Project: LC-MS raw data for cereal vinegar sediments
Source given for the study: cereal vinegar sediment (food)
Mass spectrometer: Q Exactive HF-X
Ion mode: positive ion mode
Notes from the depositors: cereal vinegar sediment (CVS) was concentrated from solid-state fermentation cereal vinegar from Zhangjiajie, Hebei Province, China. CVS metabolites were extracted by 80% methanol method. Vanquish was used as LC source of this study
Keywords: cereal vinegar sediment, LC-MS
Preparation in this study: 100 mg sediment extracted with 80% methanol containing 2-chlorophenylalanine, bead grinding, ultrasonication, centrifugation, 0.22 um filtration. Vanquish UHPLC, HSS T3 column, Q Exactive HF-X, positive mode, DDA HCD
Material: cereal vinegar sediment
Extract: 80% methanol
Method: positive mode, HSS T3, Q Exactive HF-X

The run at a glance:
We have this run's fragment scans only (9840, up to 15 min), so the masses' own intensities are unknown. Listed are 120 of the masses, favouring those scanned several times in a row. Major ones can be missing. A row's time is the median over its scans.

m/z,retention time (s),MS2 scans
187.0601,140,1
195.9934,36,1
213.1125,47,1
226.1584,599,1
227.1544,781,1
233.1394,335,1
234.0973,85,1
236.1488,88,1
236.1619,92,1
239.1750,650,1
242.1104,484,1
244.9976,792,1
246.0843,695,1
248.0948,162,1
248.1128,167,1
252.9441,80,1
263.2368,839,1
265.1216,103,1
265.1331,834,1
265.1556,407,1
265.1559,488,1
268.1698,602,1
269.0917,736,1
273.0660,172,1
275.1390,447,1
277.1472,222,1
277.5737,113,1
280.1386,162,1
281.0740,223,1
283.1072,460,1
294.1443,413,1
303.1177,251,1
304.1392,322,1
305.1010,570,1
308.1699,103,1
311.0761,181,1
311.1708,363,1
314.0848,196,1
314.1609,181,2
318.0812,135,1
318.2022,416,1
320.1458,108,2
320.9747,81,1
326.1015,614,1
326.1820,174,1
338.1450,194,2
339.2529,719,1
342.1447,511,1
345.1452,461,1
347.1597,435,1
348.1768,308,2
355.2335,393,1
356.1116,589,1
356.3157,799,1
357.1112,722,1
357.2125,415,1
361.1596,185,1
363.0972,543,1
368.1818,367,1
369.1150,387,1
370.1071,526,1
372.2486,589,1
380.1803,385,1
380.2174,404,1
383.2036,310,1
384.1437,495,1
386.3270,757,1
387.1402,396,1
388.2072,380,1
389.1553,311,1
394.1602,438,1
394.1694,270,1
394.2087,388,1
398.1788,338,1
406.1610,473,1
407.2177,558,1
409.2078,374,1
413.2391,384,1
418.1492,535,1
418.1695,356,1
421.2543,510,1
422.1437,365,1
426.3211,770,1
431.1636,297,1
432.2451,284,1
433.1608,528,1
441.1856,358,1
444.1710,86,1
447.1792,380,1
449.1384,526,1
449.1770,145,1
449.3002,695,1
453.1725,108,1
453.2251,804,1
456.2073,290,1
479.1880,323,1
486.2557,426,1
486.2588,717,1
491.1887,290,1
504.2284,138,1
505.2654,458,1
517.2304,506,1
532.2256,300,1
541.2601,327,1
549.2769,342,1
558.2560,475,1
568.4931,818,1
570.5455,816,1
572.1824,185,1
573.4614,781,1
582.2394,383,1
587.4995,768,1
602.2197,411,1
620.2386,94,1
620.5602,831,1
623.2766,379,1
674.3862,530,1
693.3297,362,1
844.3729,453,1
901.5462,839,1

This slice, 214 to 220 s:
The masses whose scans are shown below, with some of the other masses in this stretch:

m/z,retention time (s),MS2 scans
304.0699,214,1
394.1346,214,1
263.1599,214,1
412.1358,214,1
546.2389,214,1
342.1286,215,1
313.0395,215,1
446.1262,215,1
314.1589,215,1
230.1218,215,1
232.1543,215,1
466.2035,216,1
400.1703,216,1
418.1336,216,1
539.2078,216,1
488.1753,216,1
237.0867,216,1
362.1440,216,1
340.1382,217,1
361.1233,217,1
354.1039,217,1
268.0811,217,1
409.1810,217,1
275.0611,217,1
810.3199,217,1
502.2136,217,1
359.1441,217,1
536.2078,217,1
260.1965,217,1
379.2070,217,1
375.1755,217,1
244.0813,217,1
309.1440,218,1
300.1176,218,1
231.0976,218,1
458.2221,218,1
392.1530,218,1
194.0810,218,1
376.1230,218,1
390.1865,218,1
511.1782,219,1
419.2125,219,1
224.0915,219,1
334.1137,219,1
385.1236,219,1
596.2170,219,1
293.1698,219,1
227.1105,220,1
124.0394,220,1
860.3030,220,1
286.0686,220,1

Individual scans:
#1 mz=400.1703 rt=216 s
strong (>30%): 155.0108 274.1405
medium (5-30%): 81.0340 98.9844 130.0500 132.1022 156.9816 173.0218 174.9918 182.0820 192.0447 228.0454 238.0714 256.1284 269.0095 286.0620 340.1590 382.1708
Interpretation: Small ions: 132.1022 C6H14NO2+, 130.0500 C5H8NO3+, 81.0340 C5H5O+.

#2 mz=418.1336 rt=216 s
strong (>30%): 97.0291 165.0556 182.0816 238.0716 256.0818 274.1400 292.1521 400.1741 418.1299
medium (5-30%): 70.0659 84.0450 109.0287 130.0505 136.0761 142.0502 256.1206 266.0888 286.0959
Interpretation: Ion formula probably C17H24NO11+.
Peak formulas, by exact mass:
  70.0659 = C4H8N+
  84.0450 = C4H6NO+
  97.0291 = C5H5O2+
  109.0287 = C6H5O2+
  130.0505 = C5H8NO3+
  136.0761 = C8H10NO+
  142.0502 = C6H8NO3+
  165.0556 = C9H9O3+
  182.0816 = C9H12NO3+
  238.0716 = C11H12NO5+ loss of C6H12O6
  256.0818 = C11H14NO6+ loss of C6H10O5
  266.0888 = C9H16NO8+ loss of C8H8O3

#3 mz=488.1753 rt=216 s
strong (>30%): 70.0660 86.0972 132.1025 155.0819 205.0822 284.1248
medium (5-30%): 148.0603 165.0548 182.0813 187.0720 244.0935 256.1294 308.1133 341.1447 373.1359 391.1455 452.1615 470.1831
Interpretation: Neutral losses: C6H12O6 to 308.1133. Small ions: 155.0819 C7H11N2O2+, 132.1025 C6H14NO2+, 86.0972 C5H12N+, 70.0660 C4H8N+.

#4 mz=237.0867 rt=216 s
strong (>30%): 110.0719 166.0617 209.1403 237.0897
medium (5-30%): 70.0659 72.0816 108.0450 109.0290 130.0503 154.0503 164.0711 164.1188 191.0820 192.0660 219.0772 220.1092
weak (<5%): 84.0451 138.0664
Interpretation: Ion formula probably C11H13N2O4+. Another ion of the same compound would help confirm this.

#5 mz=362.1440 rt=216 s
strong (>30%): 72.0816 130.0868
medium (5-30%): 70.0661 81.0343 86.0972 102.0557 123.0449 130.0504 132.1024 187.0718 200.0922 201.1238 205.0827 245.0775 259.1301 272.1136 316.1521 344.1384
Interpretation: Small ions: 132.1024 C6H14NO2+, 130.0868 C6H12NO2+, 130.0504 C5H8NO3+, 123.0449 C7H7O2+, 102.0557 C4H8NO2+, 86.0972 C5H12N+, 81.0343 C5H5O+, 72.0816 C4H10N+.

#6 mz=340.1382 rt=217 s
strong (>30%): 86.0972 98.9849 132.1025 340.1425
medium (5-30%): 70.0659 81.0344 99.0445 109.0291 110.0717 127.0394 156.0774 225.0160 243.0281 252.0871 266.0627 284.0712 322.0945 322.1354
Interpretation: Small ions: 156.0774 C6H10N3O2+, 132.1025 C6H14NO2+, 127.0394 C6H7O3+, 110.0717 C5H8N3+, 109.0291 C6H5O2+, 99.0445 C5H7O2+, 86.0972 C5H12N+, 81.0344 C5H5O+, 70.0659 C4H8N+.

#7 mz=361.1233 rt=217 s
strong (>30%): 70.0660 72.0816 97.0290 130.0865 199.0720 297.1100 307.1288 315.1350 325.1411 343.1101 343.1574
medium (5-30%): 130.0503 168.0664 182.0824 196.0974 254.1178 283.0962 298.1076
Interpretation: Ion formula probably C14H21N2O9+. A better scan would help confirm this.
Peak formulas, by exact mass:
  70.0660 = C4H8N+
  72.0816 = C4H10N+
  97.0290 = C5H5O2+
  130.0503 = C5H8NO3+
  130.0865 = C6H12NO2+
  168.0664 = C8H10NO3+ loss of C6H11NO6
  182.0824 = C9H12NO3+ loss of C5H9NO6
  196.0974 = C10H14NO3+ loss of C4H7NO6
  199.0720 = C8H11N2O4+ loss of C6H10O5
  297.1100 = C13H17N2O6+ loss of CH2O2 + H2O

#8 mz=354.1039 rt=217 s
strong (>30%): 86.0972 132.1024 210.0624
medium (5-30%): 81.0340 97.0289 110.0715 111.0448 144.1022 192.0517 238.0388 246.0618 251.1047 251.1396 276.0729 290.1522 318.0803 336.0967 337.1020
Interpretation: Formula candidates: C12H20NO11+ 0.51. Assuming C12H20NO11+: assigned ions: 276.0729 C10H14NO8+, 246.0618 C9H12NO7+, 210.0624 C6H12NO7+, 192.0517 C6H10NO6+, 144.1022 C7H14NO2+, 132.1024 C6H14NO2+, 111.0448 C6H7O2+, 97.0289 C5H5O2+, 86.0972 C5H12N+, 81.0340 C5H5O+.

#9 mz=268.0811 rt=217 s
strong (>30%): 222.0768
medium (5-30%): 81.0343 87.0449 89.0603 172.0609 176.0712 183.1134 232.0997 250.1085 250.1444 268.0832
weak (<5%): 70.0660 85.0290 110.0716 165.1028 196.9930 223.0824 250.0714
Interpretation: Likely formula C12H13NO6 ([M+H]+, ion C12H14NO6+).
Peak formulas, by exact mass:
  70.0660 = C4H8N+ loss of C8H6O6
  81.0343 = C5H5O+ loss of C7H9NO5
  87.0449 = C4H7O2+ loss of C8H7NO4
  89.0603 = C4H9O2+ loss of C8H5NO4
  172.0609 = C7H10NO4+ loss of C5H4O2
  176.0712 = C10H10NO2+ loss of C2H4O4
  222.0768 = C11H12NO4+ loss of CH2O2
  268.0832 = C12H14NO6+ precursor

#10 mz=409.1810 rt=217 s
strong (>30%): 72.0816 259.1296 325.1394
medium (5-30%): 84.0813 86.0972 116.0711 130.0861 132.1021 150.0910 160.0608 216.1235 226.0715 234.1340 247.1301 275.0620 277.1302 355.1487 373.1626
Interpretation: Ion formula probably C16H29N2O10+.
Peak formulas, by exact mass:
  72.0816 = C4H10N+
  84.0813 = C5H10N+
  86.0972 = C5H12N+
  116.0711 = C5H10NO2+
  130.0861 = C6H12NO2+
  132.1021 = C6H14NO2+
  150.0910 = C9H12NO+
  160.0608 = C6H10NO4+
  216.1235 = C10H18NO4+ loss of C6H11NO6
  234.1340 = C10H20NO5+ loss of C6H9NO5
  247.1301 = C10H19N2O5+ loss of C6H10O5
  259.1296 = C11H19N2O5+ loss of C5H10O5
  277.1302 = C12H21O7+ loss of C4H8N2O3
  373.1626 = C16H25N2O8+ loss of 2 H2O
Possible structures for C16H28N2O10 [M+H]+ (probability):
  N-(1-deoxyfructos-1-yl)-valyl-glutamate, CC(C)C(NCC1(O)OCC(O)C(O)C1O)C(=O)NC(CCC(=O)O)C(=O)O (0.18)
  other (0.82)

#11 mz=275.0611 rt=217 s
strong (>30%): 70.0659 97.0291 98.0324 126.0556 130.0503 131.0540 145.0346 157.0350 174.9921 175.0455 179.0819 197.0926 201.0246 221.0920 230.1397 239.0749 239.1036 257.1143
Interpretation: Small ions: 70.0659 C4H8N+.

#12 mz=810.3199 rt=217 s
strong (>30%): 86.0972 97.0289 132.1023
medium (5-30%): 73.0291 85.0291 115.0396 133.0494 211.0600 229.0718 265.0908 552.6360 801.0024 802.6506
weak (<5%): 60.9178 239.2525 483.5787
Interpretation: Small ions: 132.1023 C6H14NO2+, 115.0396 C5H7O3+, 97.0289 C5H5O2+, 86.0972 C5H12N+, 85.0291 C4H5O2+, 73.0291 C3H5O2+.

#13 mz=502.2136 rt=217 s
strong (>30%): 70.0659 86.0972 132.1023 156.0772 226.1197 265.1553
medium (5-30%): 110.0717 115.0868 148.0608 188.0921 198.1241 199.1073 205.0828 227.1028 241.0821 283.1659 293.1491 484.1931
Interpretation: Small ions: 156.0772 C6H10N3O2+, 132.1023 C6H14NO2+, 115.0868 C5H11N2O+, 110.0717 C5H8N3+, 86.0972 C5H12N+, 70.0659 C4H8N+.

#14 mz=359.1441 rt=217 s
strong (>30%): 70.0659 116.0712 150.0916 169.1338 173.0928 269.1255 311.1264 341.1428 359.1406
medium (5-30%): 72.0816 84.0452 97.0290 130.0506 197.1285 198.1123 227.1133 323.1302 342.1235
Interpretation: Small ions: 173.0928 C7H13N2O3+, 150.0916 C9H12NO+, 130.0506 C5H8NO3+, 116.0712 C5H10NO2+, 97.0290 C5H5O2+, 84.0452 C4H6NO+, 72.0816 C4H10N+, 70.0659 C4H8N+.

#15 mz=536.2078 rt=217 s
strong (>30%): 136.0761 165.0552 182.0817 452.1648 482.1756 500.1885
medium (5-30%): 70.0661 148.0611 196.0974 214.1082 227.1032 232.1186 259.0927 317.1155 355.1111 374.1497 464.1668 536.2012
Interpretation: Neutral losses: 2 H2O to 500.1885. Small ions: 148.0611 C5H10NO4+, 136.0761 C8H10NO+.

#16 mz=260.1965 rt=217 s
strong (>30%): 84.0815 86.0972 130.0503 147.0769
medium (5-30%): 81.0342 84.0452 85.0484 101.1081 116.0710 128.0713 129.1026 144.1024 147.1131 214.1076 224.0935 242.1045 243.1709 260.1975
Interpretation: Likely formula C12H25N3O3 ([M+H]+, ion C12H26N3O3+). Class: Carboxylic acids and derivatives.
Peak formulas, by exact mass:
  81.0342 = C5H5O+
  84.0452 = C4H6NO+ loss of C8H20N2O2
  84.0815 = C5H10N+ loss of C7H16N2O3
  86.0972 = C5H12N+ loss of C7H14N2O3
  101.1081 = C5H13N2+ loss of C7H13NO3
  116.0710 = C5H10NO2+ loss of C7H16N2O
  128.0713 = C6H10NO2+ loss of C6H16N2O
  129.1026 = C6H13N2O+ loss of C6H13NO2
  130.0503 = C5H8NO3+ loss of C7H18N2
  144.1024 = C7H14NO2+ loss of C5H12N2O
  147.0769 = C5H11N2O3+ loss of C7H15N
  147.1131 = C6H15N2O2+ loss of C6H11NO
  243.1709 = C12H23N2O3+ loss of NH3
  260.1975 = C12H26N3O3+ precursor
Possible structures for C12H25N3O3 [M+H]+ (probability):
  Lysyl-Isoleucine, CCC(C)C(NC(=O)C(N)CCCCN)C(=O)O (0.09)
  isoleucyl-lysine, CCC(C)C(N)C(=O)NC(CCCCN)C(=O)O (0.05)
  H-Lys-Leu-OH, CC(C)CC(NC(=O)C(N)CCCCN)C(=O)O (0.05)
  6-amino-2-(2-aminohexanoylamino)hexanoic acid, CCCCC(N)C(=O)NC(CCCCN)C(=O)O (0.03)
  other (0.78)

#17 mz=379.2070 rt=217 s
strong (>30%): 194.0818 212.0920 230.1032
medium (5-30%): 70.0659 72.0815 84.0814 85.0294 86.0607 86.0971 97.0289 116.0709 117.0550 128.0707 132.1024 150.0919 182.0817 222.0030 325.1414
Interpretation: Small ions: 150.0919 C9H12NO+, 132.1024 C6H14NO2+, 128.0707 C6H10NO2+, 117.0550 C5H9O3+, 116.0709 C5H10NO2+, 97.0289 C5H5O2+, 86.0971 C5H12N+, 86.0607 C4H8NO+, 84.0814 C5H10N+, 72.0815 C4H10N+, 70.0659 C4H8N+. Formula candidates: C16H31N2O8+ 0.30.

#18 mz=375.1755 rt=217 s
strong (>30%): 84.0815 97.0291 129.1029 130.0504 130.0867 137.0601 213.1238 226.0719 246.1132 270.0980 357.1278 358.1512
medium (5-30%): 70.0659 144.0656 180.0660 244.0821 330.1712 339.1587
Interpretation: Neutral losses: NH3 to 358.1512, C6H10O5 to 213.1238. Formula candidates: C16H27N2O8+ 0.74. Assuming C16H27N2O8+: fragment formulas: 358.1512 C16H24NO8+, 270.0980 C12H16NO6+, 246.1132 C14H16NO3+, 244.0821 C10H14NO6+, 226.0719 C10H12NO5+, 213.1238 C10H17N2O3+, 180.0660 C9H10NO3+, 144.0656 C6H10NO3+, 137.0601 C8H9O2+, 130.0867 C6H12NO2+, 130.0504 C5H8NO3+, 129.1029 C6H13N2O+, 97.0291 C5H5O2+, 84.0815 C5H10N+, 70.0659 C4H8N+.

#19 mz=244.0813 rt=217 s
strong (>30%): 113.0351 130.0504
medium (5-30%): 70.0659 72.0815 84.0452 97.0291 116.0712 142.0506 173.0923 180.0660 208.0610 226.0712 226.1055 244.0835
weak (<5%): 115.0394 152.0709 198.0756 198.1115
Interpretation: Likely formula C10H13NO6 ([M+H]+, ion C10H14NO6+). Class: Carboxylic acids and derivatives.
Peak formulas, by exact mass:
  70.0659 = C4H8N+ loss of C6H6O6
  72.0815 = C4H10N+ loss of C6H4O6
  84.0452 = C4H6NO+ loss of C6H8O5
  97.0291 = C5H5O2+ loss of C5H9NO4
  116.0712 = C5H10NO2+ loss of C5H4O4
  130.0504 = C5H8NO3+ loss of C5H6O3
  142.0506 = C6H8NO3+ loss of C4H6O3
  180.0660 = C9H10NO3+ loss of CH2O2 + H2O
  208.0610 = C10H10NO4+ loss of 2 H2O
  226.0712 = C10H12NO5+ loss of H2O
  244.0835 = C10H14NO6+ precursor

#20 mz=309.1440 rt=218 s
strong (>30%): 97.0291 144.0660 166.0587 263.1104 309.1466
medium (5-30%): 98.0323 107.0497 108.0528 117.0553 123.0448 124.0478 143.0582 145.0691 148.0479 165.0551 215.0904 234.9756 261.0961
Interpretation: Small ions: 144.0660 C6H10NO3+, 123.0448 C7H7O2+, 117.0553 C5H9O3+, 107.0497 C7H7O+, 97.0291 C5H5O2+.

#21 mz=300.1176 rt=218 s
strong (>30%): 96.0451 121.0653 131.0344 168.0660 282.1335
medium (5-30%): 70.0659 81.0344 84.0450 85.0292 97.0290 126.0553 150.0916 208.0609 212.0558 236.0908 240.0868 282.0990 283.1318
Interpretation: Small ions: 168.0660 C8H10NO3+, 131.0344 C5H7O4+, 126.0553 C6H8NO2+, 121.0653 C8H9O+, 97.0290 C5H5O2+, 96.0451 C5H6NO+, 85.0292 C4H5O2+, 84.0450 C4H6NO+, 81.0344 C5H5O+, 70.0659 C4H8N+.

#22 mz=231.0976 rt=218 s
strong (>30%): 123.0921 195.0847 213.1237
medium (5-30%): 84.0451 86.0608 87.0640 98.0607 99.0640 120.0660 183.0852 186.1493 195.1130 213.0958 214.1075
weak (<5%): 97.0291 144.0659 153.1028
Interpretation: Ion formula probably C9H15N2O5+. The call may need more than this one scan. Some main peaks are unassigned, so the spectrum may be mixed.

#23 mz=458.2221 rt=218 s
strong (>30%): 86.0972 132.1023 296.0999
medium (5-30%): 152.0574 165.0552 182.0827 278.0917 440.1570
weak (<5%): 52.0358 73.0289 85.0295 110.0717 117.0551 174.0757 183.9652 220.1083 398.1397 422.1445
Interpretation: Small ions: 132.1023 C6H14NO2+, 86.0972 C5H12N+.

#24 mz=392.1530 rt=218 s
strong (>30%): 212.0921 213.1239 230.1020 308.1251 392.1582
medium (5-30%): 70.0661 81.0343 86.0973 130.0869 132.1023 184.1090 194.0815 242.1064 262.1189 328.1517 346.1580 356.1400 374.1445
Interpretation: Neutral losses: H2O to 374.1445, C6H10O5 to 230.1020. Small ions: 132.1023 C6H14NO2+, 130.0869 C6H12NO2+, 86.0973 C5H12N+, 81.0343 C5H5O+.

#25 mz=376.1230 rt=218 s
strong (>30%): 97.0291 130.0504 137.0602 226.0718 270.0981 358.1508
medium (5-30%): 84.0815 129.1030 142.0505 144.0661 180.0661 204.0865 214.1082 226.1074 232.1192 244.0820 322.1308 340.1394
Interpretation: Neutral losses: C5H8O4 to 244.0820. Small ions: 144.0661 C6H10NO3+, 142.0505 C6H8NO3+, 130.0504 C5H8NO3+, 129.1030 C6H13N2O+, 97.0291 C5H5O2+, 84.0815 C5H10N+. Formula candidates: C15H22NO10+ 0.38.

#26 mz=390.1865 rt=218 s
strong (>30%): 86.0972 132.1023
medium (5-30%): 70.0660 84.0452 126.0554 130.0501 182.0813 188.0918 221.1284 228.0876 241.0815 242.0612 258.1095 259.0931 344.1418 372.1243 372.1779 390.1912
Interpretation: Ion formula probably C16H28N3O8+.
Peak formulas, by exact mass:
  70.0660 = C4H8N+
  84.0452 = C4H6NO+
  86.0972 = C5H12N+
  126.0554 = C6H8NO2+
  130.0501 = C5H8NO3+
  132.1023 = C6H14NO2+
  182.0813 = C9H12NO3+
  188.0918 = C8H14NO4+
  228.0876 = C10H14NO5+ loss of C6H14N2O3
  258.1095 = C10H16N3O5+ loss of C6H12O3
  259.0931 = C10H15N2O6+ loss of C6H13NO2
  372.1779 = C16H26N3O7+ loss of H2O
  390.1912 = C16H28N3O8+ precursor

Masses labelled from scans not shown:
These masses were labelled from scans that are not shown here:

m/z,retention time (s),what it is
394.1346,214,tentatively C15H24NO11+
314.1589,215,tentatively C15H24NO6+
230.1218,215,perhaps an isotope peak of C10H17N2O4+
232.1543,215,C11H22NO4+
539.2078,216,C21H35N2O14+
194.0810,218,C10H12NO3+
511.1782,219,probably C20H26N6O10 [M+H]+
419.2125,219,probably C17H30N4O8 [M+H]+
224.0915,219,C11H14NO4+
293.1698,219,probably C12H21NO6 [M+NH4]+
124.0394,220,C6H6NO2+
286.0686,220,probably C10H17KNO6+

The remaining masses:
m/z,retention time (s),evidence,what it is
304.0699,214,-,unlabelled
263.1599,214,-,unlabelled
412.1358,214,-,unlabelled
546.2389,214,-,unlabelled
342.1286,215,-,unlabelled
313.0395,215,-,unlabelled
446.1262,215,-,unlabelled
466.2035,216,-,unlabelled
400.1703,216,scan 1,unlabelled
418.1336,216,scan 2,tentatively C17H24NO11+
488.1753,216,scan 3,unlabelled
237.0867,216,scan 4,tentatively C11H13N2O4+
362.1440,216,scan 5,unlabelled
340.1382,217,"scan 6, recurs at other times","unlabelled (perhaps background, or a peak's tail)"
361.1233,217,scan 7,tentatively C14H21N2O9+
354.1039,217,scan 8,unlabelled
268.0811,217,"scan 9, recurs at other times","probably C12H13NO6 [M+H]+ (perhaps background, or a peak's tail)"
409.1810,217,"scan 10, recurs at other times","tentatively C16H29N2O10+ (perhaps background, or a peak's tail)"
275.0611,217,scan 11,unlabelled
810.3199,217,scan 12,unlabelled
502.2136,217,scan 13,unlabelled
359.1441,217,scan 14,unlabelled
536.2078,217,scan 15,unlabelled
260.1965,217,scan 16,probably C12H25N3O3 [M+H]+
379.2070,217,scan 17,unlabelled
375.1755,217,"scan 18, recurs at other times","unlabelled (perhaps background, or a peak's tail)"
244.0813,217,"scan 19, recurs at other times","probably C10H13NO6 [M+H]+ (perhaps background, or a peak's tail)"
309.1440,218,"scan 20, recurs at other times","unlabelled (perhaps background, or a peak's tail)"
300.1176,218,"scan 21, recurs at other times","unlabelled (perhaps background, or a peak's tail)"
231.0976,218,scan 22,tentatively C9H15N2O5+ (the spectrum may be mixed)
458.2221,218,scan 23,unlabelled
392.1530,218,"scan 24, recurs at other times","unlabelled (perhaps background, or a peak's tail)"
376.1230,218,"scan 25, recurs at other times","unlabelled (perhaps background, or a peak's tail)"
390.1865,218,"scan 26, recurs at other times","tentatively C16H28N3O8+ (perhaps background, or a peak's tail)"
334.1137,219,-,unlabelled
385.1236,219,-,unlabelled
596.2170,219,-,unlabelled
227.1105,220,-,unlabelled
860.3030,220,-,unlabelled